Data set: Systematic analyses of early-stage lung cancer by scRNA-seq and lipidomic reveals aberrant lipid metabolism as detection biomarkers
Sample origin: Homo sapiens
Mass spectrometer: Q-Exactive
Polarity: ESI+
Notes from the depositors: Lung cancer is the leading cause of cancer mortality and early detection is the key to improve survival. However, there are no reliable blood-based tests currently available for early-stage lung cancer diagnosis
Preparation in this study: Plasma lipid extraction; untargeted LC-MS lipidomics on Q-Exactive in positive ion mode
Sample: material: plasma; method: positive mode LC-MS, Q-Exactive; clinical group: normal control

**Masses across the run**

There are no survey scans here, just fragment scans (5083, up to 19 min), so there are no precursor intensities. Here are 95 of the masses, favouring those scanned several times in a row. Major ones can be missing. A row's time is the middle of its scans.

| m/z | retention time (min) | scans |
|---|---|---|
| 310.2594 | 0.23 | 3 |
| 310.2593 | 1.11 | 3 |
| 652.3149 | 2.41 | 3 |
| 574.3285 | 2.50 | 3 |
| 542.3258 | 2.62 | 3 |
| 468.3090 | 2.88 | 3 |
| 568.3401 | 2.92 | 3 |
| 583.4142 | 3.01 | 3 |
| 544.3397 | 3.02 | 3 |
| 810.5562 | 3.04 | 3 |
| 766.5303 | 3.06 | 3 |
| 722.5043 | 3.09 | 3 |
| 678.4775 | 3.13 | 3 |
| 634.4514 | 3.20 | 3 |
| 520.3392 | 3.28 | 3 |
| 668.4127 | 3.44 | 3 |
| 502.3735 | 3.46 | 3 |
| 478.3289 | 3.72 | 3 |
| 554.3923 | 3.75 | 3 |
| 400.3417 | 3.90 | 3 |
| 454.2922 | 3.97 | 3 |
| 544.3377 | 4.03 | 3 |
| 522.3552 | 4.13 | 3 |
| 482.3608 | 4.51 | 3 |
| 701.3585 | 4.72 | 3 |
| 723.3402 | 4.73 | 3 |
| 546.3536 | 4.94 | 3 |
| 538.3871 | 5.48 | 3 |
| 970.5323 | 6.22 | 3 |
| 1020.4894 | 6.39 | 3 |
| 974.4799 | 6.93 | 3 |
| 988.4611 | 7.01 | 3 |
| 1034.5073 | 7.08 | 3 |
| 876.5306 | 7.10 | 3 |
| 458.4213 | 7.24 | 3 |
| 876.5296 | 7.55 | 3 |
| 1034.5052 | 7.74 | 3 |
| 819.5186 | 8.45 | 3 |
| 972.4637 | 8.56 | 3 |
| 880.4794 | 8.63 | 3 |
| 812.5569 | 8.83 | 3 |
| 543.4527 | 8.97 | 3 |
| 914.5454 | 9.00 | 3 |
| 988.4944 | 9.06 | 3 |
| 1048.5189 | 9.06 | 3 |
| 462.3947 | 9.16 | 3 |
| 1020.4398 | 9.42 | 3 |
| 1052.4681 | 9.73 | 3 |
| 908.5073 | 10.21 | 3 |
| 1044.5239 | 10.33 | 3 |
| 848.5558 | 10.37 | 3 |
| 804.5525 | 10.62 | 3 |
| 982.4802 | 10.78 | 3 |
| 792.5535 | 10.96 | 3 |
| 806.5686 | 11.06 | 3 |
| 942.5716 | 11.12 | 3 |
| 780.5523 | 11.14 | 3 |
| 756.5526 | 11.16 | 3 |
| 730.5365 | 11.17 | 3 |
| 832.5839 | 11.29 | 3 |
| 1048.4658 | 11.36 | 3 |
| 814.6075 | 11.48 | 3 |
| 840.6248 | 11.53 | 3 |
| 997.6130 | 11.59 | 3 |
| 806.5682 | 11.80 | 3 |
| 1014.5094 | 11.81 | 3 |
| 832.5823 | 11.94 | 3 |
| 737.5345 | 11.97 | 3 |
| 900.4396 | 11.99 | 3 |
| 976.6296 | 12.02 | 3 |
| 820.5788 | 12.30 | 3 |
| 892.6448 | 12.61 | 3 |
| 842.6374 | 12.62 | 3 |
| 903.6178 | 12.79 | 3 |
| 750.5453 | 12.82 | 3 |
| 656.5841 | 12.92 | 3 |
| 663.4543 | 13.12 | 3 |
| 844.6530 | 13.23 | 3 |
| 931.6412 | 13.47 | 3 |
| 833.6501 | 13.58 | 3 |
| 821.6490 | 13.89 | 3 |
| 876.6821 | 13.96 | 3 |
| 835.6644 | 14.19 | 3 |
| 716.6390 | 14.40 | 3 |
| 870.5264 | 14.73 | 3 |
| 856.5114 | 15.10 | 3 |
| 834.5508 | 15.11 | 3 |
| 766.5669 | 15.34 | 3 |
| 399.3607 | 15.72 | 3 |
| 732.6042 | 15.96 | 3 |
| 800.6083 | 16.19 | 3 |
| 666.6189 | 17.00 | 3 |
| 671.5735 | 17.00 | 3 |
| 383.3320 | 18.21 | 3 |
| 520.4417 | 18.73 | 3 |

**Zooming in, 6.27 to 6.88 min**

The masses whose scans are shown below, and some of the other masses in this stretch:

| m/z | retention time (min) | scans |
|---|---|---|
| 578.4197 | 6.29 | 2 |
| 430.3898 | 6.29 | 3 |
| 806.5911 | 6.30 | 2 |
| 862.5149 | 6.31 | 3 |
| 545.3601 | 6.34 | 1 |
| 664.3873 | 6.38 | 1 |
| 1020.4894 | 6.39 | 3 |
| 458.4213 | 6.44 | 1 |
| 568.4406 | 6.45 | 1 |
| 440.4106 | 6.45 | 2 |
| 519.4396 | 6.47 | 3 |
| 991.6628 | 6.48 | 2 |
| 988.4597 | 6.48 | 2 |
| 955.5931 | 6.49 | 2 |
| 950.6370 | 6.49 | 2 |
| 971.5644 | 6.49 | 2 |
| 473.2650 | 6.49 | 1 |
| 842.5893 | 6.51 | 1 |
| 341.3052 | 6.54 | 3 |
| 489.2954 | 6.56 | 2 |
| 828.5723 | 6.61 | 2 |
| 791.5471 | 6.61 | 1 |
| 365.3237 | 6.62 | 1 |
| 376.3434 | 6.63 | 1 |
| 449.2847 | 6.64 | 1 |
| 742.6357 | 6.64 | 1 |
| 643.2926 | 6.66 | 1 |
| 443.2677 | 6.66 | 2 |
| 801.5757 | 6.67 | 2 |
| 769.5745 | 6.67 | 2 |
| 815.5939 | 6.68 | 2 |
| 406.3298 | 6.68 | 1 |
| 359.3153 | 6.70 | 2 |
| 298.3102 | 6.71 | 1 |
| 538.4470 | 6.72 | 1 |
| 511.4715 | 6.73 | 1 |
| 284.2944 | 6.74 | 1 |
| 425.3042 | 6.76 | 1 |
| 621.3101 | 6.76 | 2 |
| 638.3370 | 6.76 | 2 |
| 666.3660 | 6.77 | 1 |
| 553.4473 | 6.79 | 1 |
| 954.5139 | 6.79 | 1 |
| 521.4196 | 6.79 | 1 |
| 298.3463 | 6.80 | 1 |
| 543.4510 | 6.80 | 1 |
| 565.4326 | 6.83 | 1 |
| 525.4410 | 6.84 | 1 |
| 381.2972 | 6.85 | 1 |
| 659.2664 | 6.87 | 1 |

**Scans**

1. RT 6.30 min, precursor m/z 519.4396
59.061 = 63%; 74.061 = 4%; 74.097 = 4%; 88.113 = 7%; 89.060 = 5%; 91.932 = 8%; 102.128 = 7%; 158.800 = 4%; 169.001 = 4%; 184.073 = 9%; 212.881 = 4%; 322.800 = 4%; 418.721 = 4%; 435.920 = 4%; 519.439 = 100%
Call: The ion is C31H60NaO4+. This ion alone may not settle the call.

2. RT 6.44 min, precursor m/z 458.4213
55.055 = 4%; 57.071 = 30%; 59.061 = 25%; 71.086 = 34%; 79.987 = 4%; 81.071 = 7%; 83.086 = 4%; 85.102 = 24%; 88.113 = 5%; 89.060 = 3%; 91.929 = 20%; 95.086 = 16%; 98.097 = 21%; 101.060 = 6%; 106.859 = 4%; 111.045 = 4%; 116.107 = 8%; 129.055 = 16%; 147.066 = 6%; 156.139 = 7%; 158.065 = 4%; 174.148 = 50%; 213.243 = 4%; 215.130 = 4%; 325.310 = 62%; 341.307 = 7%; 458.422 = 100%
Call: The ion is C27H56NO4+. Estimated probability 0.97. Likely class: Fatty Acyls.
Assigned peaks:
55.055 = C4H7+
57.071 = C4H9+
71.086 = C5H11+
81.071 = C6H9+
83.086 = C6H11+
85.102 = C6H13+
88.113 = C5H14N+
95.086 = C7H11+
98.097 = C6H12N+
101.060 = C5H9O2+
111.045 = C6H7O2+
116.107 = C6H14NO+
129.055 = C6H9O3+
147.066 = C6H11O4+
156.139 = C9H18NO+
174.148 = C9H20NO2+
215.130 = C11H19O4+
325.310 = C21H41O2+
341.307 = C21H41O3+
458.422 = precursor
Candidates for C27H55NO4 [M+H]+, with the chance of each:
CCCCCCCCCCCCCCCCCC(=O)OC(C)CN(CC(C)O)CC(C)O (in silico), p=0.12
something else, p=0.88

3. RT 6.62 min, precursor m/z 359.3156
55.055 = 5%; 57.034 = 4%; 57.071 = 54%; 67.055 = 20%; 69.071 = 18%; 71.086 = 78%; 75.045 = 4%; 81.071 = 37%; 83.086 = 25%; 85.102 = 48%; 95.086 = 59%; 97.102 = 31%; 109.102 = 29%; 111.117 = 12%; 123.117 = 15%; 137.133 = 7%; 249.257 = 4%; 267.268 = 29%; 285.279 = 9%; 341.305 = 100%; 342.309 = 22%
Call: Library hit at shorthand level: MG 18:0 | C21H42O4 | [M+H]+. Belongs to monoacylglycerol.
Assigned peaks:
55.055 = C4H7+
57.034 = C3H5O+
57.071 = C4H9+
67.055 = C5H7+
69.071 = C5H9+
71.086 = C5H11+
75.045 = C3H7O2+
81.071 = C6H9+
83.086 = C6H11+
85.102 = C6H13+
95.086 = C7H11+
97.102 = C7H13+
109.102 = C8H13+
111.117 = C8H15+
123.117 = C9H15+
137.133 = C10H17+
267.268 = C18H35O+
285.279 = C18H37O2+
341.305 = C21H41O3+

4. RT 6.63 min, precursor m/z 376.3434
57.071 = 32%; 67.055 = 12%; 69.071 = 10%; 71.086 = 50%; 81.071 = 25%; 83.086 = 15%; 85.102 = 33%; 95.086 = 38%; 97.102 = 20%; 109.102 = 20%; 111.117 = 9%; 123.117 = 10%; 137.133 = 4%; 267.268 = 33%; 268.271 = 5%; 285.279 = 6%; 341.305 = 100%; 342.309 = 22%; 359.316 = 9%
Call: Comes out with scan 3, and together they fit one molecule, C21H42O4, as [M+H]+ there and [M+NH4]+ here. Tentative: MG 18:0 (C21H42O4, [M+NH4]+). Branching and the place of the chain on the backbone are not determined.
Assigned peaks:
71.086 = C5H11+
81.071 = C6H9+
83.086 = C6H11+
85.102 = C6H13+
95.086 = C7H11+
97.102 = C7H13+
109.102 = C8H13+
111.117 = C8H15+
123.117 = C9H15+
137.133 = C10H17+
267.268 = C18H35O+
285.279 = C18H37O2+
341.305 = C21H41O3+

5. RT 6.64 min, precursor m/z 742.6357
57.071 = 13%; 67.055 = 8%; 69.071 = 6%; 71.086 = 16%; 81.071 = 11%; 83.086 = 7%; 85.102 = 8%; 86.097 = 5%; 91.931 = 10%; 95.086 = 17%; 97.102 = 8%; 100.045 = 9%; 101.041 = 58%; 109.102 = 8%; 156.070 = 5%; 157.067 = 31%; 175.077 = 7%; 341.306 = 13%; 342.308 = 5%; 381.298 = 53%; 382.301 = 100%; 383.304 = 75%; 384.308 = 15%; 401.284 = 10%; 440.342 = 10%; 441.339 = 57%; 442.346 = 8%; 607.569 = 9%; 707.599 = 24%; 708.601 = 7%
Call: Level 4: C47H84NO5+.
Assigned peaks:
57.071 = C4H9+
67.055 = C5H7+
69.071 = C5H9+
71.086 = C5H11+
81.071 = C6H9+
83.086 = C6H11+
85.102 = C6H13+
86.097 = C5H12N+
95.086 = C7H11+
97.102 = C7H13+
109.102 = C8H13+
157.067 = C11H9O+
175.077 = C11H11O2+
341.306 = C21H41O3+
401.284 = C29H37O+
440.342 = C25H46NO5+
441.339 = C29H45O3+
607.569 = C39H75O4+
707.599 = C47H79O4+

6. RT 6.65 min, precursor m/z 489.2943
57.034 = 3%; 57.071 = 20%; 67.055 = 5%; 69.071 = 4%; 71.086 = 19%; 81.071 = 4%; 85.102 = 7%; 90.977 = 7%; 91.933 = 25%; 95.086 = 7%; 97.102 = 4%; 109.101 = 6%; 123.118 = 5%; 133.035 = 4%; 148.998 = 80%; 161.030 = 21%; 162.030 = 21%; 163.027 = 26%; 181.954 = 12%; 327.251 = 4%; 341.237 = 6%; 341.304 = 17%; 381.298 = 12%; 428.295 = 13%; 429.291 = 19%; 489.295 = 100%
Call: Likely formula C23H47O7P ([M+Na]+, ion C23H47NaO7P+). Estimated probability 0.98. Likely class: Glycerophospholipids.
Assigned peaks:
57.034 = C3H5O+
57.071 = C4H9+
67.055 = C5H7+
69.071 = C5H9+
71.086 = C5H11+
81.071 = C6H9+
85.102 = C6H13+
95.086 = C7H11+
97.102 = C7H13+
109.101 = C8H13+
123.118 = C9H15+
148.998 = C2H7NaO4P+
327.251 = C17H36NaO4+
341.304 = C21H41O3+
381.298 = C21H42NaO4+
489.295 = precursor
Candidates for C23H47O7P [M+Na]+, with the chance of each:
CCCCCCCCCCCCCCCCCC(=O)OCC(O)COP(=O)(OC)OC (in silico), p=0.09
CCCCCCCCCCCCCCCCCC(=O)OCC(O)COP(=O)(O)OCC (in silico), p=0.05
something else, p=0.86

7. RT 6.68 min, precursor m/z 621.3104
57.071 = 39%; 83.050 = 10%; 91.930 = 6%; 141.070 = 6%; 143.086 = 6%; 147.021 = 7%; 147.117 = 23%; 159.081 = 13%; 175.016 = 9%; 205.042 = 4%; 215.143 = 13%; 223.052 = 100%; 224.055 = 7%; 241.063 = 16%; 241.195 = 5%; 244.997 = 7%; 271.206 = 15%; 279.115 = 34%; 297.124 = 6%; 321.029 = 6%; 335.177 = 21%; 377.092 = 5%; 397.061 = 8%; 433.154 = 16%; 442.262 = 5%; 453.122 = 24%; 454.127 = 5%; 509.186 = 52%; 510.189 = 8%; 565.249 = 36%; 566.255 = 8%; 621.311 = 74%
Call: The ion is C33H51O7P2+. Estimated probability 0.98.
Assigned peaks:
57.071 = C4H9+
83.050 = C5H7O+
141.070 = C11H9+
143.086 = C11H11+
147.021 = C5H8O3P+
147.117 = C11H15+
159.081 = C11H11O+
175.016 = C6H8O4P+
215.143 = C15H19O+
241.063 = C11H14O4P+
241.195 = C18H25+
244.997 = C5H11O7P2+
271.206 = C19H27O+
297.124 = C15H22O4P+
321.029 = C11H15O7P2+
377.092 = C15H23O7P2+
397.061 = C17H19O7P2+
433.154 = C19H31O7P2+
453.122 = C21H27O7P2+
509.186 = C25H35O7P2+
565.249 = C29H43O7P2+
621.311 = precursor

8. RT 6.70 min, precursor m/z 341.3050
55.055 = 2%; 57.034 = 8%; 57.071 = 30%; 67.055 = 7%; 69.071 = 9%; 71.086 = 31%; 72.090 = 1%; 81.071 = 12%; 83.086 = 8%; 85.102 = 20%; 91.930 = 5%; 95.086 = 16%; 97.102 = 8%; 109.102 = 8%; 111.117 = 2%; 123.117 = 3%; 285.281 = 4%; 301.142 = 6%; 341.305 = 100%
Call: The ion is C21H41O3+. Estimated probability 1.00. Likely class: Glycerolipids. May be an in-source fragment.
Assigned peaks:
55.055 = C4H7+
57.034 = C3H5O+
57.071 = C4H9+
67.055 = C5H7+
69.071 = C5H9+
71.086 = C5H11+
81.071 = C6H9+
83.086 = C6H11+
85.102 = C6H13+
95.086 = C7H11+
97.102 = C7H13+
109.102 = C8H13+
111.117 = C8H15+
123.117 = C9H15+
285.281 = C18H37O2+
341.305 = precursor

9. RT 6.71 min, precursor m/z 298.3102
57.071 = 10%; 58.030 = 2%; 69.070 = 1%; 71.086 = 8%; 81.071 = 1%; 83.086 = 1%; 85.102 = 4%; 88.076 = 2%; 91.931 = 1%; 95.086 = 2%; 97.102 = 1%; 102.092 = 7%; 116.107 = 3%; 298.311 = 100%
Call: Likely formula C19H39NO ([M+H]+, ion C19H40NO+). Estimated probability 0.99. Likely class: Fatty Acyls.
Assigned peaks:
57.071 = C4H9+
58.030 = C2H4NO+
69.070 = C5H9+
71.086 = C5H11+
81.071 = C6H9+
83.086 = C6H11+
85.102 = C6H13+
88.076 = C4H10NO+
95.086 = C7H11+
97.102 = C7H13+
102.092 = C5H12NO+
116.107 = C6H14NO+
298.311 = precursor
Candidates for C19H39NO [M+H]+, with the chance of each:
N-methyloctadecanamide, CCCCCCCCCCCCCCCCCC(=O)NC, p=0.49
nonadecanamide, CCCCCCCCCCCCCCCCCCC(N)=O, p=0.07
something else, p=0.44

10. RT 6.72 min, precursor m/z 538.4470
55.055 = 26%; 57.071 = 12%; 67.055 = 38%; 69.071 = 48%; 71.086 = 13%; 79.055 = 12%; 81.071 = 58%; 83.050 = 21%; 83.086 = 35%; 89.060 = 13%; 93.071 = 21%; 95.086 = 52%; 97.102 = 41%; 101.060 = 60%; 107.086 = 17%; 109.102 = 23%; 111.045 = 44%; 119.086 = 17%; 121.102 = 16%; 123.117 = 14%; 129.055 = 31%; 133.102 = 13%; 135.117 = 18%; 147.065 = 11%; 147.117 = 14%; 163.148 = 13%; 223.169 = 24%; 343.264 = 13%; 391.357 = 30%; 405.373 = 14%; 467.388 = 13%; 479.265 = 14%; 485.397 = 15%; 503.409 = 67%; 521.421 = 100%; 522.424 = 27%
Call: Tentative composition C32H60NO5+. A better scan would help confirm this. Estimated probability 0.74.
Assigned peaks:
55.055 = C4H7+
57.071 = C4H9+
67.055 = C5H7+
69.071 = C5H9+
71.086 = C5H11+
79.055 = C6H7+
81.071 = C6H9+
83.050 = C5H7O+
83.086 = C6H11+
93.071 = C7H9+
95.086 = C7H11+
97.102 = C7H13+
101.060 = C5H9O2+
107.086 = C8H11+
109.102 = C8H13+
111.045 = C6H7O2+
119.086 = C9H11+
121.102 = C9H13+
123.117 = C9H15+
129.055 = C6H9O3+
133.102 = C10H13+
135.117 = C10H15+
147.065 = C6H11O4+
147.117 = C11H15+
163.148 = C12H19+
223.169 = C14H23O2+
391.357 = C26H47O2+
405.373 = C27H49O2+
467.388 = C32H51O2+
485.397 = C32H53O3+
503.409 = C32H55O4+
521.421 = C32H57O5+

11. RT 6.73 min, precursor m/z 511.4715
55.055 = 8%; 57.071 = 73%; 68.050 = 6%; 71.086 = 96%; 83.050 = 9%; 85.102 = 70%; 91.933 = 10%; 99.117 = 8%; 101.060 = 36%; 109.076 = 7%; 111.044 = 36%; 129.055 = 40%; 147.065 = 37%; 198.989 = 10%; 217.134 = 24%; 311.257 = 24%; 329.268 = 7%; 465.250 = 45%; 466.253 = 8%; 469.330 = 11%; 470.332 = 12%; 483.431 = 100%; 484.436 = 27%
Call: The ion is C32H63O4+. Estimated probability 0.99. Likely class: Fatty Acyls.
Assigned peaks:
55.055 = C4H7+
57.071 = C4H9+
71.086 = C5H11+
83.050 = C5H7O+
85.102 = C6H13+
99.117 = C7H15+
101.060 = C5H9O2+
111.044 = C6H7O2+
129.055 = C6H9O3+
147.065 = C6H11O4+
311.257 = C19H35O3+
329.268 = C19H37O4+

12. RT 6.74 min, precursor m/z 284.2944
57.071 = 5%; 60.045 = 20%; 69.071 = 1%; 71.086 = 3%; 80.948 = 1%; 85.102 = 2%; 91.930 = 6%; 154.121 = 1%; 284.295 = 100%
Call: Likely formula C18H37NO ([M+H]+, ion C18H38NO+). Estimated probability 0.99.
Assigned peaks:
57.071 = C4H9+
60.045 = C2H6NO+
69.071 = C5H9+
71.086 = C5H11+
85.102 = C6H13+
284.295 = precursor
Candidates for C18H37NO [M+H]+, with the chance of each:
N-hexadecylacetamide, CCCCCCCCCCCCCCCCNC(C)=O, p=0.40
something else, p=0.60

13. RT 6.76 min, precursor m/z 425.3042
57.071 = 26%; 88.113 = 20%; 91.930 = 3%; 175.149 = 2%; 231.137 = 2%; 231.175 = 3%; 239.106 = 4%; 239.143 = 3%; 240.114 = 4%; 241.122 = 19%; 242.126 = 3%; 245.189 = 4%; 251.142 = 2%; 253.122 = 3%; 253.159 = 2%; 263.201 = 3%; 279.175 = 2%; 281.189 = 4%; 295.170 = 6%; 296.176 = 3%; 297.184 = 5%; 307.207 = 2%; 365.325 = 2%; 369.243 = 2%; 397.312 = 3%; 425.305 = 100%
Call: Precursor loses CO to 397.312. Small ions: 88.113 C5H14N+, 57.071 C4H9+.

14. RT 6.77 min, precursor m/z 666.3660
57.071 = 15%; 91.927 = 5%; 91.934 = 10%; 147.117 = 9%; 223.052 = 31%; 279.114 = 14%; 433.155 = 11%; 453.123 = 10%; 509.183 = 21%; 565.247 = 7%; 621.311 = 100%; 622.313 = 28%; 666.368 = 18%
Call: Precursor loses C2H7N to 621.311. Small ions: 57.071 C4H9+.

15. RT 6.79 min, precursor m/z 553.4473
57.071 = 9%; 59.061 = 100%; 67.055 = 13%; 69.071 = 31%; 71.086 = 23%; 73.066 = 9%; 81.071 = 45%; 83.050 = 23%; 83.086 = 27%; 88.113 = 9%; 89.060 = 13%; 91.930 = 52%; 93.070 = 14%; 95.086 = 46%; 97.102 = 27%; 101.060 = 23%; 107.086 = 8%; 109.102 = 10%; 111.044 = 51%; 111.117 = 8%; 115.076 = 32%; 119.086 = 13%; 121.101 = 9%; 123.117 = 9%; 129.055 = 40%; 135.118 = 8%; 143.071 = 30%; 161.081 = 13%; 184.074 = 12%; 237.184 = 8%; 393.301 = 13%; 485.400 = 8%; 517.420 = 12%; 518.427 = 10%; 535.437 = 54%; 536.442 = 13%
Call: Precursor loses H2O to 535.437. Small ions: 135.118 C10H15+, 123.117 C9H15+, 121.101 C9H13+, 111.117 C8H15+, 109.102 C8H13+, 107.086 C8H11+, 97.102 C7H13+, 95.086 C7H11+, 93.070 C7H9+, 89.060 C4H9O2+, 88.113 C5H14N+, 83.086 C6H11+, 81.071 C6H9+, 71.086 C5H11+, 69.071 C5H9+, 67.055 C5H7+, 59.061 C2H7N2+, 57.071 C4H9+.

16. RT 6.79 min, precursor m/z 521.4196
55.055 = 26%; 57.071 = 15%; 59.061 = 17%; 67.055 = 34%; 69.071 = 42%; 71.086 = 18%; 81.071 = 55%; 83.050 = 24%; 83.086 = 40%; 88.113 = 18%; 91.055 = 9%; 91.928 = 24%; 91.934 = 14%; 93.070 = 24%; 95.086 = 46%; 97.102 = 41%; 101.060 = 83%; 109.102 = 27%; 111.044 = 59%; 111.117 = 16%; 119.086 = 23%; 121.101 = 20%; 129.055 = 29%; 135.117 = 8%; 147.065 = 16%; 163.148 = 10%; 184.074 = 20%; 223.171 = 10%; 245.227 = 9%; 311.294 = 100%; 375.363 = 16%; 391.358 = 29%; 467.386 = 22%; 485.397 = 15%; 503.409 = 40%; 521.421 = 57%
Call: The ion is best explained as C32H57O5+.
Assigned peaks:
55.055 = C4H7+
57.071 = C4H9+
67.055 = C5H7+
69.071 = C5H9+
71.086 = C5H11+
81.071 = C6H9+
83.050 = C5H7O+
83.086 = C6H11+
91.055 = C7H7+
93.070 = C7H9+
95.086 = C7H11+
97.102 = C7H13+
101.060 = C5H9O2+
109.102 = C8H13+
111.044 = C6H7O2+
111.117 = C8H15+
119.086 = C9H11+
121.101 = C9H13+
129.055 = C6H9O3+
135.117 = C10H15+
147.065 = C6H11O4+
163.148 = C12H19+
223.171 = C14H23O2+
245.227 = C18H29+
311.294 = C20H39O2+
375.363 = C26H47O+
391.358 = C26H47O2+
503.409 = C32H55O4+
521.421 = precursor

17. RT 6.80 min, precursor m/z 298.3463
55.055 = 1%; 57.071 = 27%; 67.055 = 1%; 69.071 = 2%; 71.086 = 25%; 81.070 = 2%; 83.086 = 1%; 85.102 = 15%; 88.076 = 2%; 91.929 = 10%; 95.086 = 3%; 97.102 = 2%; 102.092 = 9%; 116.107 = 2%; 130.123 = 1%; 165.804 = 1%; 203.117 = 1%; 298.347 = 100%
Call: The ion is C20H44N+. Estimated probability 1.00.
Assigned peaks:
55.055 = C4H7+
57.071 = C4H9+
69.071 = C5H9+
71.086 = C5H11+
83.086 = C6H11+
85.102 = C6H13+
97.102 = C7H13+
298.347 = precursor

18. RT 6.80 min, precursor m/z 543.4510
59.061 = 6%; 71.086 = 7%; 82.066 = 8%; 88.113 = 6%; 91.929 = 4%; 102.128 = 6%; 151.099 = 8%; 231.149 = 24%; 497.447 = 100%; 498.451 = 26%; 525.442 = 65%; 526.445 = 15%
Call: Level 4: C34H58N2O3 | [M+H]+.
Assigned peaks:
59.061 = C2H7N2+
71.086 = C5H11+
82.066 = C5H8N+
88.113 = C5H14N+
102.128 = C6H16N+
231.149 = C14H19N2O+
497.447 = C33H57N2O+
525.442 = C34H57N2O2+

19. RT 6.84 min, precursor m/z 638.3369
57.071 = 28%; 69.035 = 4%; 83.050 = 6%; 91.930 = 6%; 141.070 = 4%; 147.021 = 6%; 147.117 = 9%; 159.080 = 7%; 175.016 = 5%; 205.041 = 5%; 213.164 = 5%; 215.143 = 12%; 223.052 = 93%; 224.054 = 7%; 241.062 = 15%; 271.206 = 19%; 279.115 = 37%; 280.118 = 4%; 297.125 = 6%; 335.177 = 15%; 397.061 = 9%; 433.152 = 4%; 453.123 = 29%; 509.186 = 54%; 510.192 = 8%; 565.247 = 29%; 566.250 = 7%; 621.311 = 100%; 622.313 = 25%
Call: Tentatively CC(C)(C)c1ccc(OP2OCC3(CO2)COP(=O)(Oc2ccc(C(C)(C)C)cc2C(C)(C)C)OC3)c(C(C)(C)C)c1 (C33H50O7P2, [M+NH4]+). Estimated probability 0.55.
Assigned peaks:
57.071 = C4H9+
83.050 = C5H7O+
141.070 = C11H9+
147.021 = C5H8O3P+
147.117 = C11H15+
159.080 = C11H11O+
175.016 = C6H8O4P+
213.164 = C16H21+
215.143 = C15H19O+
241.062 = C11H14O4P+
271.206 = C19H27O+
297.125 = C15H22O4P+
397.061 = C17H19O7P2+
453.123 = C21H27O7P2+
509.186 = C25H35O7P2+
565.247 = C29H43O7P2+
621.311 = C33H51O7P2+
Candidates for C33H50O7P2 [M+NH4]+, with the chance of each:
CC(C)(C)c1ccc(OP2OCC3(CO2)COP(=O)(Oc2ccc(C(C)(C)C)cc2C(C)(C)C)OC3)c(C(C)(C)C)c1, p=0.55
something else, p=0.45

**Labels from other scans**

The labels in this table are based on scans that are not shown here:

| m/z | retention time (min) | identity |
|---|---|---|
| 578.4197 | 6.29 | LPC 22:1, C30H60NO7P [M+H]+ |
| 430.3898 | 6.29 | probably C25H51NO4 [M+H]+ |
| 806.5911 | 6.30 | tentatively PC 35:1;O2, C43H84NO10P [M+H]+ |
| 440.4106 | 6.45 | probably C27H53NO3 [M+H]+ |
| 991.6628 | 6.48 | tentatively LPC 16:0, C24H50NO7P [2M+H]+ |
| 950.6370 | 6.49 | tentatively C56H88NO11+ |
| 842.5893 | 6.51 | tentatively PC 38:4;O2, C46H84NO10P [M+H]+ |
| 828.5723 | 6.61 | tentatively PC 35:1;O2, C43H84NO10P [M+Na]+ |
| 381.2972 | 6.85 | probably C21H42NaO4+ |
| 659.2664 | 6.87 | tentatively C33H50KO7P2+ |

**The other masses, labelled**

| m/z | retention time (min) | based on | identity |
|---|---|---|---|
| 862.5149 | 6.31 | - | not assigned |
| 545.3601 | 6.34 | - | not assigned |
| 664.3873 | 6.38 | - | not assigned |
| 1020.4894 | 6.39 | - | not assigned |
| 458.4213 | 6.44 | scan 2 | C27H56NO4+ |
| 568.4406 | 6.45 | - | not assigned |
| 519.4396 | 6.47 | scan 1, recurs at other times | probably C31H60NaO4+ (perhaps background, or a peak's tail) |
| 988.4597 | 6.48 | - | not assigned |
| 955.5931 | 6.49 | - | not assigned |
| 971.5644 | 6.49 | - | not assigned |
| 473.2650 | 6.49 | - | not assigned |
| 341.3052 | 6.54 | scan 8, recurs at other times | C21H41O3+ (perhaps background, or a peak's tail) |
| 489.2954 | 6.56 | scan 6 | probably C23H47O7P [M+Na]+ |
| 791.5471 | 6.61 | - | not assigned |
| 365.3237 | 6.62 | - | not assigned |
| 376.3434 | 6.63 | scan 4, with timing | probably [M+NH4]+ of the molecule that gives 359.3153 (putatively MG 18:0) |
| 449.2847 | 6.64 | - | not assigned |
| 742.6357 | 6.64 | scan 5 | C47H84NO5+ |
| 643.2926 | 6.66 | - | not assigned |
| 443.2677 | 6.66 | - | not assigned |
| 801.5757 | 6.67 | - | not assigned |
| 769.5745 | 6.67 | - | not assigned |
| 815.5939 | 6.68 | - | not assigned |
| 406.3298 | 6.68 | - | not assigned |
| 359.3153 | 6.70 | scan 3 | putatively MG 18:0, C21H42O4 [M+H]+ |
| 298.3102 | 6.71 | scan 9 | probably C19H39NO [M+H]+ |
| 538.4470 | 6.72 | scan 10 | tentatively C32H60NO5+ |
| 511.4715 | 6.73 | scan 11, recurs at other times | C32H63O4+ (perhaps background, or a peak's tail) |
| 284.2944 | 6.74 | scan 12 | probably C18H37NO [M+H]+ |
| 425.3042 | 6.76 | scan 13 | not assigned |
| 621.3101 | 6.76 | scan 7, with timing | probably [M+H]+ of the molecule that gives 638.3370 (C33H50O7P2), usually a lab contaminant |
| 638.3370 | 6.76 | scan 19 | tentatively CC(C)(C)c1ccc(OP2OCC3(CO2)COP(=O)(Oc2ccc(C(C)(C)C)cc2C(C)(C)C)OC3)c(C(C)(C)C)c1, C33H50O7P2 [M+NH4]+, usually a lab contaminant |
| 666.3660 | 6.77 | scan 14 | not assigned |
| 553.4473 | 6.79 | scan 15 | not assigned |
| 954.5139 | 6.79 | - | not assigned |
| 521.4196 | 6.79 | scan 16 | C32H57O5+ |
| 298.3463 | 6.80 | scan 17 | C20H44N+ |
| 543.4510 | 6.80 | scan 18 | probably C34H58N2O3 [M+H]+ |
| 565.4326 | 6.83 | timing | probably [M+Na]+ of the molecule that gives 543.4510 (C34H58N2O3) |
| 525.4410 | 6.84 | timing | probably [M+H-H2O]+ of the molecule that gives 543.4510 (C34H58N2O3) |

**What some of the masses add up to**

- At 6.70 min, 2 masses probably come from one molecule, putatively MG 18:0 (C21H42O4): 359.3153 [M+H]+ and 376.3434 [M+NH4]+.
- At 6.76 min, 2 masses probably come from one molecule, tentatively CC(C)(C)c1ccc(OP2OCC3(CO2)COP(=O)(Oc2ccc(C(C)(C)C)cc2C(C)(C)C)OC3)c(C(C)(C)C)c1 (C33H50O7P2), usually a lab contaminant: 638.3370 [M+NH4]+ and 621.3101 [M+H]+.
- At 6.80 min, 3 masses probably come from one molecule, C34H58N2O3: 543.4510 [M+H]+, 565.4326 [M+Na]+ and 525.4410 [M+H-H2O]+.